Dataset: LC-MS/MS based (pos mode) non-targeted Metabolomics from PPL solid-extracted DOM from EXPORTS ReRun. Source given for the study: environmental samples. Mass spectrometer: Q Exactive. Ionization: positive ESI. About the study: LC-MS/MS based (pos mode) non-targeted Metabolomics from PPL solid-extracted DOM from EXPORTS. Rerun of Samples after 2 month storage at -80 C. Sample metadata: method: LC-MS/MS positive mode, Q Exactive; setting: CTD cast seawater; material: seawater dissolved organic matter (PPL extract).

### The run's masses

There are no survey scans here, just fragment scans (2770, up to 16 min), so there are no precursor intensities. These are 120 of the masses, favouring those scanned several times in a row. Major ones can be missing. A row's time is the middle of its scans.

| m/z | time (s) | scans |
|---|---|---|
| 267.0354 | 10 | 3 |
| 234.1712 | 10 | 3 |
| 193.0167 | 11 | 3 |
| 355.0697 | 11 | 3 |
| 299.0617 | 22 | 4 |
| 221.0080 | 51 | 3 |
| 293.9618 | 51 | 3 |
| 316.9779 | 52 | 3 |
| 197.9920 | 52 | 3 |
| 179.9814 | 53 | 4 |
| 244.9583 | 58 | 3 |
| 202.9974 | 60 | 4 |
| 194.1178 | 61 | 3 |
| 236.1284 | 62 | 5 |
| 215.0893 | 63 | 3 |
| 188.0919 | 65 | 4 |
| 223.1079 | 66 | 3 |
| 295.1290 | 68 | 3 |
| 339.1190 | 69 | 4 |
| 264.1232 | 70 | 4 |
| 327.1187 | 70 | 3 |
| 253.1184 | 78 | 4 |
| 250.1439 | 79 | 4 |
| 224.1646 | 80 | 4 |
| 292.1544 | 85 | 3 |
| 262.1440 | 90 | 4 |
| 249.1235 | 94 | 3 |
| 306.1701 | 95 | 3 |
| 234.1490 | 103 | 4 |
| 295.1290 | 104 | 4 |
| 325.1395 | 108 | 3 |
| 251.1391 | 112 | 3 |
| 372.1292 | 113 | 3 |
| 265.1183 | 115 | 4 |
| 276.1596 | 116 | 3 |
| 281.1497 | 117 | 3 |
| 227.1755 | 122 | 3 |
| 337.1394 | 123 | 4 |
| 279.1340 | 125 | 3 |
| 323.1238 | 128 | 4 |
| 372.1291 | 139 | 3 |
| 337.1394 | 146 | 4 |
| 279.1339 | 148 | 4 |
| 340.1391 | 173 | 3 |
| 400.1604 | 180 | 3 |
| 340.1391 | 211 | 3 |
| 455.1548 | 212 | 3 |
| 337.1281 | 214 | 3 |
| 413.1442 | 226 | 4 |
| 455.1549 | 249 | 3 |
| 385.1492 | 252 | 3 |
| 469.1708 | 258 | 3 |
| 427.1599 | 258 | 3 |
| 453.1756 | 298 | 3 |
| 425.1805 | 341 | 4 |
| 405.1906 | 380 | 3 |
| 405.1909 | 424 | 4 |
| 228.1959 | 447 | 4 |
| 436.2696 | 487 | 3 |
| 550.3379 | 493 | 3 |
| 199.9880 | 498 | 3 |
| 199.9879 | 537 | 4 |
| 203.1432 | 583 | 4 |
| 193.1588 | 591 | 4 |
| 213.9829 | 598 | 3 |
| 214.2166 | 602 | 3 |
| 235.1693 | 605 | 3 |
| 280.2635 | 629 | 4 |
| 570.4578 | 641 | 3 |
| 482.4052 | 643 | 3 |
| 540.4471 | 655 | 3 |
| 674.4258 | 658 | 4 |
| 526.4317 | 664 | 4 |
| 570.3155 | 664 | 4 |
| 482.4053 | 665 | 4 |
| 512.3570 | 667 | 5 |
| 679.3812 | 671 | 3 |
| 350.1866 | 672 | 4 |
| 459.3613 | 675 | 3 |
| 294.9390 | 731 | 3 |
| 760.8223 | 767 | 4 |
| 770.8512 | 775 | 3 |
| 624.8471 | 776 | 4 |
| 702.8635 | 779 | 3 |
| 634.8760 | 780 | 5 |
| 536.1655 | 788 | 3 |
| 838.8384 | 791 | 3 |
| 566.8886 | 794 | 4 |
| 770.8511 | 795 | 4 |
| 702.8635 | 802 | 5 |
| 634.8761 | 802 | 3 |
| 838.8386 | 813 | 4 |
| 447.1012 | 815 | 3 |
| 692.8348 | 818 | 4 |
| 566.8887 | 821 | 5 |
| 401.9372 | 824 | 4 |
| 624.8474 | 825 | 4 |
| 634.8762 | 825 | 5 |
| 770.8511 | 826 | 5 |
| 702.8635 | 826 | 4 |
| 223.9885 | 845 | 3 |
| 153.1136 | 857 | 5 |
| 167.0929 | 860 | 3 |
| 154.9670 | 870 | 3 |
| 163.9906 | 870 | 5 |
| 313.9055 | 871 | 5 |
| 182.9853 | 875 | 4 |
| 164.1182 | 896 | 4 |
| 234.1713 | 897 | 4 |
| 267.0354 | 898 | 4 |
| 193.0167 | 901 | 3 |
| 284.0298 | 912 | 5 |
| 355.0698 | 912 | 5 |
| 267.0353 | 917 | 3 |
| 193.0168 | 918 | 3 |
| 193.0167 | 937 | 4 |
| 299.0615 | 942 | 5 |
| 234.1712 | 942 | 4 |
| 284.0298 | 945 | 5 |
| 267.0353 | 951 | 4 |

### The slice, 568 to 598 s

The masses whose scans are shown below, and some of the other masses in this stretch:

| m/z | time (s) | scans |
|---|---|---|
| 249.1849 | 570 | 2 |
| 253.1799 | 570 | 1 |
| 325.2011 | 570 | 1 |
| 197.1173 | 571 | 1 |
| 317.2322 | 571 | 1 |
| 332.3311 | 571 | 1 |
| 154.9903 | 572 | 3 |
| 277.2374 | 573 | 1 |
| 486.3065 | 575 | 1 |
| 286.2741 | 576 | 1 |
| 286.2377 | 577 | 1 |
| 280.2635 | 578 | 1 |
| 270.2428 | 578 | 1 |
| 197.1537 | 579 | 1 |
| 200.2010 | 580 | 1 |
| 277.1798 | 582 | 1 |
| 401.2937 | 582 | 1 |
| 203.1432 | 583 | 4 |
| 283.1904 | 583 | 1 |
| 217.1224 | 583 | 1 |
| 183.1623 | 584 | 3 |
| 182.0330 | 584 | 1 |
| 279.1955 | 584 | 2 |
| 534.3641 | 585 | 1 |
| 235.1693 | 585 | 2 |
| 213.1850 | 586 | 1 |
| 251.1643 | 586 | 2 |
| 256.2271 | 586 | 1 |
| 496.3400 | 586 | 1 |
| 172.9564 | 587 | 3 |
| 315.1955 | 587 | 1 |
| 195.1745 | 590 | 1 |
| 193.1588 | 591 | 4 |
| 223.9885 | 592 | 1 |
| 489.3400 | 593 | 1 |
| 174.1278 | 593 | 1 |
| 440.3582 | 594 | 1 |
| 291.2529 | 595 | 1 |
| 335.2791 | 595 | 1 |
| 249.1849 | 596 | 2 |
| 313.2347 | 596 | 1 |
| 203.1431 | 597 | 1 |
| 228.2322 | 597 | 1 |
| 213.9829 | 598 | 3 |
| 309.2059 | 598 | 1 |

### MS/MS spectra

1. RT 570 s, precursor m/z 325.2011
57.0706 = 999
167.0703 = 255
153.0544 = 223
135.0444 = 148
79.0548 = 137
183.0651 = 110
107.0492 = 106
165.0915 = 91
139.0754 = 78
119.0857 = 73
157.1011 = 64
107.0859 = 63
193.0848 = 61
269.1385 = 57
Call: Composition C18H29O5+; not identified further.
Fragment ions: 57.0706 C4H9+; 79.0548 C6H7+; 107.0492 C7H7O+; 107.0859 C8H11+; 119.0857 C9H11+; 135.0444 C8H7O2+ (C10H22O3 lost); 139.0754 C8H11O2+ (C10H18O3 lost); 153.0544 C8H9O3+ (C10H20O2 lost); 157.1011 C12H13+; 165.0915 C10H13O2+ (C8H16O3 lost); 167.0703 C9H11O3+ (C9H18O2 lost); 183.0651 C9H11O4+ (C9H18O lost); 269.1385 C14H21O5+ (C4H8 lost)

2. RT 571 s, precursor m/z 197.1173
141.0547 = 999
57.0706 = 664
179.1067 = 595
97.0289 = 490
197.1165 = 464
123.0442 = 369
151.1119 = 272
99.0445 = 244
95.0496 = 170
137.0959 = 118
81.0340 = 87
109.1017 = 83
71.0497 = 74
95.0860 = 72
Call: Ion C11H17O3+, likely [M+H]+ of C11H16O3; structure open.
Fragment ions: 57.0706 C4H9+ (C7H8O3 lost); 71.0497 C4H7O+ (C7H10O2 lost); 81.0340 C5H5O+ (C6H12O2 lost); 95.0496 C6H7O+ (C5H10O2 lost); 95.0860 C7H11+ (C4H6O3 lost); 97.0289 C5H5O2+ (C6H12O lost); 99.0445 C5H7O2+ (C6H10O lost); 109.1017 C8H13+ (C3H4O3 lost); 123.0442 C7H7O2+ (C4H10O lost); 137.0959 C9H13O+ (C2H4O2 lost); 141.0547 C7H9O3+ (C4H8 lost); 151.1119 C10H15O+ (CH2O2 lost); 179.1067 C11H15O2+ (H2O lost); 197.1165 C11H17O3+ (precursor)

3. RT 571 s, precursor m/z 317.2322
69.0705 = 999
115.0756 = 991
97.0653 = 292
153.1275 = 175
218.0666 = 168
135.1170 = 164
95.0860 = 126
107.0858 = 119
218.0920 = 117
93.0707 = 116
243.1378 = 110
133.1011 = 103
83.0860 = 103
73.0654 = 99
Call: Ion C17H33O5+, likely [M+H]+ of C17H32O5; structure open.
Fragment ions: 69.0705 C5H9+; 73.0654 C4H9O+; 83.0860 C6H11+; 93.0707 C7H9+; 95.0860 C7H11+; 97.0653 C6H9O+; 107.0858 C8H11+; 115.0756 C6H11O2+; 133.1011 C10H13+; 135.1170 C10H15+; 153.1275 C10H17O+ (C7H16O4 lost)
Candidates for C17H32O5 [M+H]+, with the chance of each: CCCCCCCC(O)C(C)C(=O)OC(C(=O)OC)C(C)C 10%; CCCCCC1OC(C(C)OCC2COC(C)(C)O2)CC1O 3%; other 87%

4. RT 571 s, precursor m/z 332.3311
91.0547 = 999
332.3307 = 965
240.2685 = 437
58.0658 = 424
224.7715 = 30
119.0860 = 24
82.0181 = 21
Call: [M]+ of C23H42N; probably Benzyl-dimethyl-tetradecylammonium, CCCCCCCCCCCCCC[N+](C)(C)Cc1ccccc1 or a near isomer. Class: Benzene and substituted derivatives.
Fragment ions: 58.0658 C3H8N+; 91.0547 C7H7+; 240.2685 C16H34N+ (C7H8 lost); 332.3307 C23H42N+ (precursor)

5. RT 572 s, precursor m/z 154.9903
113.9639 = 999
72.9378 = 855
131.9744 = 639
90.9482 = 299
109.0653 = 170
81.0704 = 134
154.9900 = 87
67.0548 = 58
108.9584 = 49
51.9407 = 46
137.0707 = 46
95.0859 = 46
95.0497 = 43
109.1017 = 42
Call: Reads as inorganic or metal-containing ion.

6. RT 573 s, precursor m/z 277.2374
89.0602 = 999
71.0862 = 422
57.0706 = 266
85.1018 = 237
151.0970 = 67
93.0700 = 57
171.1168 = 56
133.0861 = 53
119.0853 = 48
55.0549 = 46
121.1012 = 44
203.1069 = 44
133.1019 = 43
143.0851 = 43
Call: Tentatively 2-[2-(2-nonoxyethoxy)ethoxy]ethanol, CCCCCCCCCOCCOCCOCCO (C15H32O4, [M+H]+). Class: Organooxygen compounds.
Fragment ions: 55.0549 C4H7+; 57.0706 C4H9+; 71.0862 C5H11+; 85.1018 C6H13+ (C9H20O4 lost); 93.0700 C7H9+; 119.0853 C9H11+; 121.1012 C9H13+; 133.1019 C10H13+; 151.0970 C6H15O4+ (C9H18 lost)
Candidates for C15H32O4 [M+H]+, with the chance of each: 2-[2-(2-nonoxyethoxy)ethoxy]ethanol, CCCCCCCCCOCCOCCOCCO 56%; other 44%

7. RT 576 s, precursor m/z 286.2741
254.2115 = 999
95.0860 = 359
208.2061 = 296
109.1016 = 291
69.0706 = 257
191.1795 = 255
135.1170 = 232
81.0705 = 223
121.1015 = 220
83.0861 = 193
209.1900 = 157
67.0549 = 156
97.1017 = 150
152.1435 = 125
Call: Tentative composition C17H36NO2+.
Fragment ions: 67.0549 C5H7+; 69.0706 C5H9+; 81.0705 C6H9+; 83.0861 C6H11+; 95.0860 C7H11+; 97.1017 C7H13+ (C10H23NO2 lost); 109.1016 C8H13+; 121.1015 C9H13+; 135.1170 C10H15+; 152.1435 C10H18N+; 191.1795 C14H23+; 208.2061 C14H26N+; 209.1900 C14H25O+

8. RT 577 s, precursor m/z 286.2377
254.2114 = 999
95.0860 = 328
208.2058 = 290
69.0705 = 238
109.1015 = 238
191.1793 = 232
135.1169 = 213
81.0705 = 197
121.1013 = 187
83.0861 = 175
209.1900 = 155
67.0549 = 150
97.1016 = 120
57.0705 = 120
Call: Ion C16H32NO3+, likely [M+H]+ of C16H31NO3; structure open.
Fragment ions: 57.0705 C4H9+; 67.0549 C5H7+; 69.0705 C5H9+; 81.0705 C6H9+; 83.0861 C6H11+; 95.0860 C7H11+ (C9H21NO3 lost); 97.1016 C7H13+ (C9H19NO3 lost); 109.1015 C8H13+ (C8H19NO3 lost); 121.1013 C9H13+; 135.1169 C10H15+; 191.1793 C14H23+; 208.2058 C14H26N+ (C2H6O3 lost); 209.1900 C14H25O+ (C2H7NO2 lost); 254.2114 C15H28NO2+ (CH4O lost)

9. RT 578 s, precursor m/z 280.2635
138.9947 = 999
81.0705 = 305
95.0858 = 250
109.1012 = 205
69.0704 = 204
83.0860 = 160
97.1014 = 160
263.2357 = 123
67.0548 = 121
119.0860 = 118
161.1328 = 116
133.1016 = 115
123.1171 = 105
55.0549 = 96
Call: Composition C18H34NO+; not identified further.
Fragment ions: 55.0549 C4H7+; 67.0548 C5H7+; 69.0704 C5H9+; 81.0705 C6H9+ (C12H25NO lost); 83.0860 C6H11+ (C12H23NO lost); 95.0858 C7H11+ (C11H23NO lost); 97.1014 C7H13+ (C11H21NO lost); 109.1012 C8H13+ (C10H21NO lost); 119.0860 C9H11+; 123.1171 C9H15+ (C9H19NO lost); 133.1016 C10H13+

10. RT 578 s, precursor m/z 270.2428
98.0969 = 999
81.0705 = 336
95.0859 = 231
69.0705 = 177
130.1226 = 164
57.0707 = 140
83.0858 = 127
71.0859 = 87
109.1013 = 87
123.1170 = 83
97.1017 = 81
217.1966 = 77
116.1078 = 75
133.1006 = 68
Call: Composition C16H32NO2+; not identified further.
Fragment ions: 57.0707 C4H9+; 69.0705 C5H9+; 71.0859 C5H11+ (C11H21NO2 lost); 81.0705 C6H9+ (C10H23NO2 lost); 83.0858 C6H11+ (C10H21NO2 lost); 95.0859 C7H11+ (C9H21NO2 lost); 97.1017 C7H13+ (C9H19NO2 lost); 98.0969 C6H12N+ (C10H20O2 lost); 109.1013 C8H13+ (C8H19NO2 lost); 116.1078 C6H14NO+ (C10H18O lost); 123.1170 C9H15+ (C7H17NO2 lost); 130.1226 C7H16NO+ (C9H16O lost); 133.1006 C10H13+; 217.1966 C16H25+ (2 H2O + NH3 lost)

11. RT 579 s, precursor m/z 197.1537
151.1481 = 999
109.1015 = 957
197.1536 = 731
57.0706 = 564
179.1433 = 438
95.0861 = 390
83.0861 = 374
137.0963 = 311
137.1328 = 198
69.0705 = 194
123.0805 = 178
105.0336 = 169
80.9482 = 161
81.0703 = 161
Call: Ion C12H21O2+, likely [M+H]+ of C12H20O2; structure open.
Fragment ions: 57.0706 C4H9+ (C8H12O2 lost); 69.0705 C5H9+ (C7H12O2 lost); 81.0703 C6H9+ (C6H12O2 lost); 83.0861 C6H11+ (C6H10O2 lost); 95.0861 C7H11+ (C5H10O2 lost); 109.1015 C8H13+ (C4H8O2 lost); 123.0805 C8H11O+ (C4H10O lost); 137.0963 C9H13O+ (C3H8O lost); 137.1328 C10H17+ (C2H4O2 lost); 151.1481 C11H19+ (CH2O2 lost); 179.1433 C12H19O+ (H2O lost); 197.1536 C12H21O2+ (precursor)

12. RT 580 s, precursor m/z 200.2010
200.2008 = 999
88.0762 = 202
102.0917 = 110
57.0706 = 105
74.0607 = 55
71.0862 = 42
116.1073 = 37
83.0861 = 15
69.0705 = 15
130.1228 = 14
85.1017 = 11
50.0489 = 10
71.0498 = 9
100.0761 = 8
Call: [M+H]+ of C12H25NO; probably Dodecanamide, CCCCCCCCCCCC(N)=O or a near isomer. Class: Fatty Acyls.
Fragment ions: 57.0706 C4H9+ (C8H17NO lost); 69.0705 C5H9+ (C7H17NO lost); 71.0498 C4H7O+ (C8H19N lost); 71.0862 C5H11+ (C7H15NO lost); 74.0607 C3H8NO+ (C9H18 lost); 83.0861 C6H11+ (C6H15NO lost); 85.1017 C6H13+ (C6H13NO lost); 88.0762 C4H10NO+ (C8H16 lost); 100.0761 C5H10NO+ (C7H16 lost); 102.0917 C5H12NO+ (C7H14 lost); 116.1073 C6H14NO+ (C6H12 lost); 130.1228 C7H16NO+ (C5H10 lost); 200.2008 C12H26NO+ (precursor)

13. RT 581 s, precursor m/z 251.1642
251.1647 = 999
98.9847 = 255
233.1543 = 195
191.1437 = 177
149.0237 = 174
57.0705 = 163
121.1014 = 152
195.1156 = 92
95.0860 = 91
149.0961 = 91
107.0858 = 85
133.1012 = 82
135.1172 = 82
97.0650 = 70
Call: Composition C15H23O3+; not identified further. This scan alone may not settle the call.
Fragment ions: 57.0705 C4H9+ (C11H14O3 lost); 95.0860 C7H11+ (C8H12O3 lost); 97.0650 C6H9O+ (C9H14O2 lost); 107.0858 C8H11+ (C7H12O3 lost); 121.1014 C9H13+ (C6H10O3 lost); 133.1012 C10H13+ (C5H10O3 lost); 135.1172 C10H15+ (C5H8O3 lost); 149.0961 C10H13O+ (C5H10O2 lost); 191.1437 C13H19O+ (C2H4O2 lost); 233.1543 C15H21O2+ (H2O lost); 251.1647 C15H23O3+ (precursor)

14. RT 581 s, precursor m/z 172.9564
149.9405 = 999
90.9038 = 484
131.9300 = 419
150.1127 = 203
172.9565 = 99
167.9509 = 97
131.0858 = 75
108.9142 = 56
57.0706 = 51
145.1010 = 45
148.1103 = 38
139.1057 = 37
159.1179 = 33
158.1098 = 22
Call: Reads as inorganic or metal-containing ion.

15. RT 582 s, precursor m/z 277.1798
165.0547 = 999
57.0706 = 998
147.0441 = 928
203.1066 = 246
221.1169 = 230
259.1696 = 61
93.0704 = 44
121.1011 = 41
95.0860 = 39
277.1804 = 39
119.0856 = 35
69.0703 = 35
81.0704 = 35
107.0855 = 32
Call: Tentatively 3,5-Di-tert-butyl-4-hydroxycinnamic acid, (E)-, CC(C)(C)c1cc(C=CC(=O)O)cc(C(C)(C)C)c1O (C17H24O3, [M+H]+). Class: Cinnamic acids and derivatives.
Fragment ions: 57.0706 C4H9+; 93.0704 C7H9+ (C10H16O3 lost); 121.1011 C9H13+ (C8H12O3 lost); 147.0441 C9H7O2+ (C8H18O lost); 165.0547 C9H9O3+ (C8H16 lost); 203.1066 C13H15O2+ (C4H10O lost); 259.1696 C17H23O2+ (H2O lost); 277.1804 C17H25O3+ (precursor)
Candidates for C17H24O3 [M+H]+, with the chance of each: 3,5-Di-tert-butyl-4-hydroxycinnamic acid, (E)-, CC(C)(C)c1cc(C=CC(=O)O)cc(C(C)(C)C)c1O 70%; 6,8-ditert-butyl-2-hydroxy-2,3-dihydrochromen-4-one, CC(C)(C)c1cc2c(c(C(C)(C)C)c1)OC(O)CC2=O 4%; other 26%

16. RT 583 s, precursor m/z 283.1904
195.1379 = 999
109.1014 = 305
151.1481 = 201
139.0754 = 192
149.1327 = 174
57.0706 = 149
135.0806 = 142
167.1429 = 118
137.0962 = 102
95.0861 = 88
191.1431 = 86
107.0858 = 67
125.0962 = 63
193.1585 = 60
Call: Ion C16H27O4+, likely [M+H]+ of C16H26O4; structure open.
Fragment ions: 57.0706 C4H9+; 95.0861 C7H11+ (C9H16O4 lost); 107.0858 C8H11+ (C8H16O4 lost); 109.1014 C8H13+ (C8H14O4 lost); 125.0962 C8H13O+ (C8H14O3 lost); 135.0806 C9H11O+ (C7H16O3 lost); 137.0962 C9H13O+ (C7H14O3 lost); 139.0754 C8H11O2+ (C8H16O2 lost); 149.1327 C11H17+ (C5H10O4 lost); 151.1481 C11H19+ (C5H8O4 lost); 167.1429 C11H19O+ (C5H8O3 lost); 191.1431 C13H19O+ (C3H8O3 lost); 193.1585 C13H21O+ (C3H6O3 lost); 195.1379 C12H19O2+ (C4H8O2 lost)

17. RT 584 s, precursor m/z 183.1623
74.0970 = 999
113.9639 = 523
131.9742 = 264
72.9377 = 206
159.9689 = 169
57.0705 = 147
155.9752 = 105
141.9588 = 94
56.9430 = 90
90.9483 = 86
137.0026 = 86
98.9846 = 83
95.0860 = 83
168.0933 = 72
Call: Low-mass fragments fit 74.0970 C4H12N+.

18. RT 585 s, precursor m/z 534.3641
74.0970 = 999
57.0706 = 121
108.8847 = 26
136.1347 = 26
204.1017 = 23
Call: Ranked ion formulas (unconfirmed): C27H52NO9+, score 0.28. Low-mass fragments fit 74.0970 C4H12N+.

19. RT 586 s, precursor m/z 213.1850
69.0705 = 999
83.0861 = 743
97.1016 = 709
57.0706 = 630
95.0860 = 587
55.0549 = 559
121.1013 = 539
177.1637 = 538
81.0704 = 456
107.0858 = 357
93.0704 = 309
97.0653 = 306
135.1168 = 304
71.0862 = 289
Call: Composition C13H25O2+; not identified further.
Fragment ions: 55.0549 C4H7+ (C9H18O2 lost); 57.0706 C4H9+ (C9H16O2 lost); 69.0705 C5H9+ (C8H16O2 lost); 71.0862 C5H11+ (C8H14O2 lost); 81.0704 C6H9+ (C7H16O2 lost); 83.0861 C6H11+ (C7H14O2 lost); 93.0704 C7H9+; 95.0860 C7H11+ (C6H14O2 lost); 97.0653 C6H9O+ (C7H16O lost); 97.1016 C7H13+ (C6H12O2 lost); 107.0858 C8H11+; 135.1168 C10H15+; 177.1637 C13H21+ (2 H2O lost)
Candidates, with the chance of each: 13-Hydroxytridecanoic acid, O=C(O)CCCCCCCCCCCCO as [M+H-H2O]+ 4%; delta-Tridecalactone, CCCCCCCCC1CCCC(=O)O1 as [M+H]+ 4%; 8-hydroxytridecanoic acid, CCCCCC(O)CCCCCCC(=O)O as [M+H-H2O]+ 3%; other 89%

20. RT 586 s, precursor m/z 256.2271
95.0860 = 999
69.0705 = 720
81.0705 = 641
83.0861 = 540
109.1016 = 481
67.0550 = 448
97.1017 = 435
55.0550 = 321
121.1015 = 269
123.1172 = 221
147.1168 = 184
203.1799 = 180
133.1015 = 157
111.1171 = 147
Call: Ion C15H30NO2+, likely [M+NH4]+ of C15H26O2; structure open.
Fragment ions: 55.0550 C4H7+; 67.0550 C5H7+ (C10H23NO2 lost); 69.0705 C5H9+ (C10H21NO2 lost); 81.0705 C6H9+ (C9H21NO2 lost); 83.0861 C6H11+ (C9H19NO2 lost); 95.0860 C7H11+ (C8H19NO2 lost); 97.1017 C7H13+ (C8H17NO2 lost); 109.1016 C8H13+ (C7H17NO2 lost); 111.1171 C8H15+ (C7H15NO2 lost); 121.1015 C9H13+; 123.1172 C9H15+ (C6H15NO2 lost); 133.1015 C10H13+; 203.1799 C15H23+ (2 H2O + NH3 lost)

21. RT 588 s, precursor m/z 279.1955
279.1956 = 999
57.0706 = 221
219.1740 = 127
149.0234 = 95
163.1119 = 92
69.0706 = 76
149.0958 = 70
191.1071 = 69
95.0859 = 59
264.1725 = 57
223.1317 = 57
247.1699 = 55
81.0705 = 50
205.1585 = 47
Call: Composition C17H27O3+; not identified further.
Fragment ions: 57.0706 C4H9+; 69.0706 C5H9+; 81.0705 C6H9+ (C11H18O3 lost); 95.0859 C7H11+ (C10H16O3 lost); 149.0958 C10H13O+ (C7H14O2 lost); 163.1119 C11H15O+ (C6H12O2 lost); 191.1071 C12H15O2+ (C5H12O lost); 205.1585 C14H21O+ (C3H6O2 lost); 247.1699 C16H23O2+ (CH4O lost); 264.1725 C16H24O3+•; 279.1956 C17H27O3+ (precursor)

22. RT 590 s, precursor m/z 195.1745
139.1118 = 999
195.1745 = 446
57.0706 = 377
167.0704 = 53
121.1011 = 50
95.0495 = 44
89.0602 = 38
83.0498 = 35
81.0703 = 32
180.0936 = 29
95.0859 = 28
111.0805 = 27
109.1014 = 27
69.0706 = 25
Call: Ion C13H23O+, likely [M+H]+ of C13H22O; structure open.
Fragment ions: 57.0706 C4H9+ (C9H14O lost); 95.0495 C6H7O+ (C7H16 lost); 121.1011 C9H13+ (C4H10O lost); 139.1118 C9H15O+ (C4H8 lost); 195.1745 C13H23O+ (precursor)

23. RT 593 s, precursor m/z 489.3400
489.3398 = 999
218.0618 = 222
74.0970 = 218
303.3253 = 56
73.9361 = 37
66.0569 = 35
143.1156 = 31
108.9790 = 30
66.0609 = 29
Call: Tentative composition C24H50NaO8+. Another ion of the same compound would help confirm this.

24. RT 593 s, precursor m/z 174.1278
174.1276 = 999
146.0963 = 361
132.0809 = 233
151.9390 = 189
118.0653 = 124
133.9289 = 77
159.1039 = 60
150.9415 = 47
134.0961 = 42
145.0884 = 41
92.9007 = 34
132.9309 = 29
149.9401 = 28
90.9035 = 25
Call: Composition C12H16N+; not identified further.
Fragment ions: 118.0653 C8H8N+ (C4H8 lost); 132.0809 C9H10N+ (C3H6 lost); 134.0961 C9H12N+ (C3H4 lost); 145.0884 C10H11N+•; 146.0963 C10H12N+ (C2H4 lost); 159.1039 C11H13N+•; 174.1276 C12H16N+ (precursor)
Candidates for C12H15N [M+H]+, with the chance of each: 2,2,4-Trimethyl-1,2-dihydroquinoline, CC1=CC(C)(C)Nc2ccccc21 27%; 4,4-dimethyl-2-methylidene-1,3-dihydroquinoline, C=C1CC(C)(C)c2ccccc2N1 17%; other 56%

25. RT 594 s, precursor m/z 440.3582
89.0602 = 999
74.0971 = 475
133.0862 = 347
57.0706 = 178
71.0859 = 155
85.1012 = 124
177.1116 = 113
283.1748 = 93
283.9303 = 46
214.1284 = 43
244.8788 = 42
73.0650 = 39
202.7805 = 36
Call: Composition C22H50NO7+; not identified further. Class: Organooxygen compounds.
Fragment ions: 57.0706 C4H9+; 71.0859 C5H11+; 85.1012 C6H13+; 89.0602 C4H9O2+; 133.0862 C6H13O3+

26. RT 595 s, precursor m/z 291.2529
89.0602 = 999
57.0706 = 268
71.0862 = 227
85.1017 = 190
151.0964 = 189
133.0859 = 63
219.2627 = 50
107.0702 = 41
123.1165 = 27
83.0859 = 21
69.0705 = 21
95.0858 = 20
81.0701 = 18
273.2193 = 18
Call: [M+H]+ of C16H34O4; a weak lead is 2-[2-(2-decoxyethoxy)ethoxy]ethanol, CCCCCCCCCCOCCOCCOCCO or something close to it. Class: Organooxygen compounds.
Fragment ions: 57.0706 C4H9+; 71.0862 C5H11+; 85.1017 C6H13+; 107.0702 C4H11O3+ (C12H24O lost); 151.0964 C6H15O4+ (C10H20 lost)

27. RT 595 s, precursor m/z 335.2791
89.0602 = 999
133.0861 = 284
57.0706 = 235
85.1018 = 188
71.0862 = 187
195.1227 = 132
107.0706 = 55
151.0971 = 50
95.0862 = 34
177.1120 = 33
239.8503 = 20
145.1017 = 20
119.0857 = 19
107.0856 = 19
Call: [M+H]+ of C18H38O5; a weak lead is 2-[2-[2-(2-decoxyethoxy)ethoxy]ethoxy]ethanol, CCCCCCCCCCOCCOCCOCCOCCO or something close to it. Class: Organooxygen compounds.
Fragment ions: 57.0706 C4H9+; 71.0862 C5H11+; 85.1018 C6H13+; 107.0706 C4H11O3+; 151.0971 C6H15O4+ (C12H24O lost); 195.1227 C8H19O5+ (C10H20 lost)

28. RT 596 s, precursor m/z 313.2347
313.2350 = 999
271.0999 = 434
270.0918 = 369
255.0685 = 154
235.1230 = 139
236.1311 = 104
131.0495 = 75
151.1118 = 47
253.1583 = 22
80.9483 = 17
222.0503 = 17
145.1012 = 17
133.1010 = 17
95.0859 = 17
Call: Comes out with scan 26, and together they fit one molecule, C16H34O4, as [M+H]+ there and [M+Na]+ here. So this ion is probably C16H34NaO4+.

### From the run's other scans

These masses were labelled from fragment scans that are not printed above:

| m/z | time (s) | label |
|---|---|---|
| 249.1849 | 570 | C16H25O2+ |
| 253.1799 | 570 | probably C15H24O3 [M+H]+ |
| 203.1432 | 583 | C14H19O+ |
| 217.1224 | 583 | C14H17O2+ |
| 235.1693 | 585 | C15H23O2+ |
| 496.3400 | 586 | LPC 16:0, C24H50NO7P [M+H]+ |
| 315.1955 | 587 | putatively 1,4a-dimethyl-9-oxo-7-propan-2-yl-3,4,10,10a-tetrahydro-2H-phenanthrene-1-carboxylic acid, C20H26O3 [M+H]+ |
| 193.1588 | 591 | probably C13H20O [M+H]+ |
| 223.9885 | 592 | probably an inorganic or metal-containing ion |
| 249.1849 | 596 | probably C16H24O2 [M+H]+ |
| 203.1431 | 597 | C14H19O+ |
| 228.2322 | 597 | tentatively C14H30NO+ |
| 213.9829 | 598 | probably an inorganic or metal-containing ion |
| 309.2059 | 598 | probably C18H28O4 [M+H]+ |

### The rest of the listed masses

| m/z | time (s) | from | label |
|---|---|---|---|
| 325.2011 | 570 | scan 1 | C18H29O5+ |
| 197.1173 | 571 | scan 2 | probably C11H16O3 [M+H]+ |
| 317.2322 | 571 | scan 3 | probably C17H32O5 [M+H]+ |
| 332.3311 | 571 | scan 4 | likely Benzyl-dimethyl-tetradecylammonium or an isomer, C23H42N [M]+, usually a lab contaminant |
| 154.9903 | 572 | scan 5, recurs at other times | probably an inorganic or metal-containing ion (perhaps background, or a peak's tail) |
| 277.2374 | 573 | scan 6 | tentatively 2-[2-(2-nonoxyethoxy)ethoxy]ethanol, C15H32O4 [M+H]+, usually a lab contaminant |
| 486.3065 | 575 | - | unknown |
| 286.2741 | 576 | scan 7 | tentatively C17H36NO2+ |
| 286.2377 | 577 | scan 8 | probably C16H31NO3 [M+H]+ |
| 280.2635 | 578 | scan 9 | C18H34NO+ |
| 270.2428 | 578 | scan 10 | C16H32NO2+ |
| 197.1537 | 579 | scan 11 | probably C12H20O2 [M+H]+ |
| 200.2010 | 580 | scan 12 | likely Dodecanamide or an isomer, C12H25NO [M+H]+, usually a lab contaminant |
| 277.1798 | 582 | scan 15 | tentatively 3,5-Di-tert-butyl-4-hydroxycinnamic acid, (E)-, C17H24O3 [M+H]+, usually a lab contaminant |
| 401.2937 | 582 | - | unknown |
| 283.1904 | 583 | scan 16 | probably C16H26O4 [M+H]+ |
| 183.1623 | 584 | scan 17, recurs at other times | unknown (perhaps background, or a peak's tail) |
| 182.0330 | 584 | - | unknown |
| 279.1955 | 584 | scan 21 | C17H27O3+ |
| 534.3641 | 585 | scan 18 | unknown |
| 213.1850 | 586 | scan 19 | C13H25O2+ |
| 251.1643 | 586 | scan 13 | probably C15H23O3+ |
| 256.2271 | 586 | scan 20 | probably C15H26O2 [M+NH4]+ |
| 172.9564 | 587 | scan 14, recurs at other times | probably an inorganic or metal-containing ion (perhaps background, or a peak's tail) |
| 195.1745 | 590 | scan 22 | probably C13H22O [M+H]+ |
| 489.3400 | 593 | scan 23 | tentatively C24H50NaO8+ |
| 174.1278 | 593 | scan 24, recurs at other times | C12H16N+ (perhaps background, or a peak's tail) |
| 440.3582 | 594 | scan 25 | C22H50NO7+ |
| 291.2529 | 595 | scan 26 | tentatively 2-[2-(2-decoxyethoxy)ethoxy]ethanol or an isomer, C16H34O4 [M+H]+, usually a lab contaminant |
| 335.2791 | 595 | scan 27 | tentatively 2-[2-[2-(2-decoxyethoxy)ethoxy]ethoxy]ethanol or an isomer, C18H38O5 [M+H]+, usually a lab contaminant |
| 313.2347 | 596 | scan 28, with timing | probably [M+Na]+ of the molecule that gives 291.2529 (tentatively 2-[2-(2-decoxyethoxy)ethoxy]ethanol or an isomer), usually a lab contaminant |

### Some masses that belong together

- At 595 s, 2 masses probably come from one molecule, tentatively 2-[2-(2-decoxyethoxy)ethoxy]ethanol or an isomer (C16H34O4), usually a lab contaminant: 291.2529 [M+H]+ and 313.2347 [M+Na]+.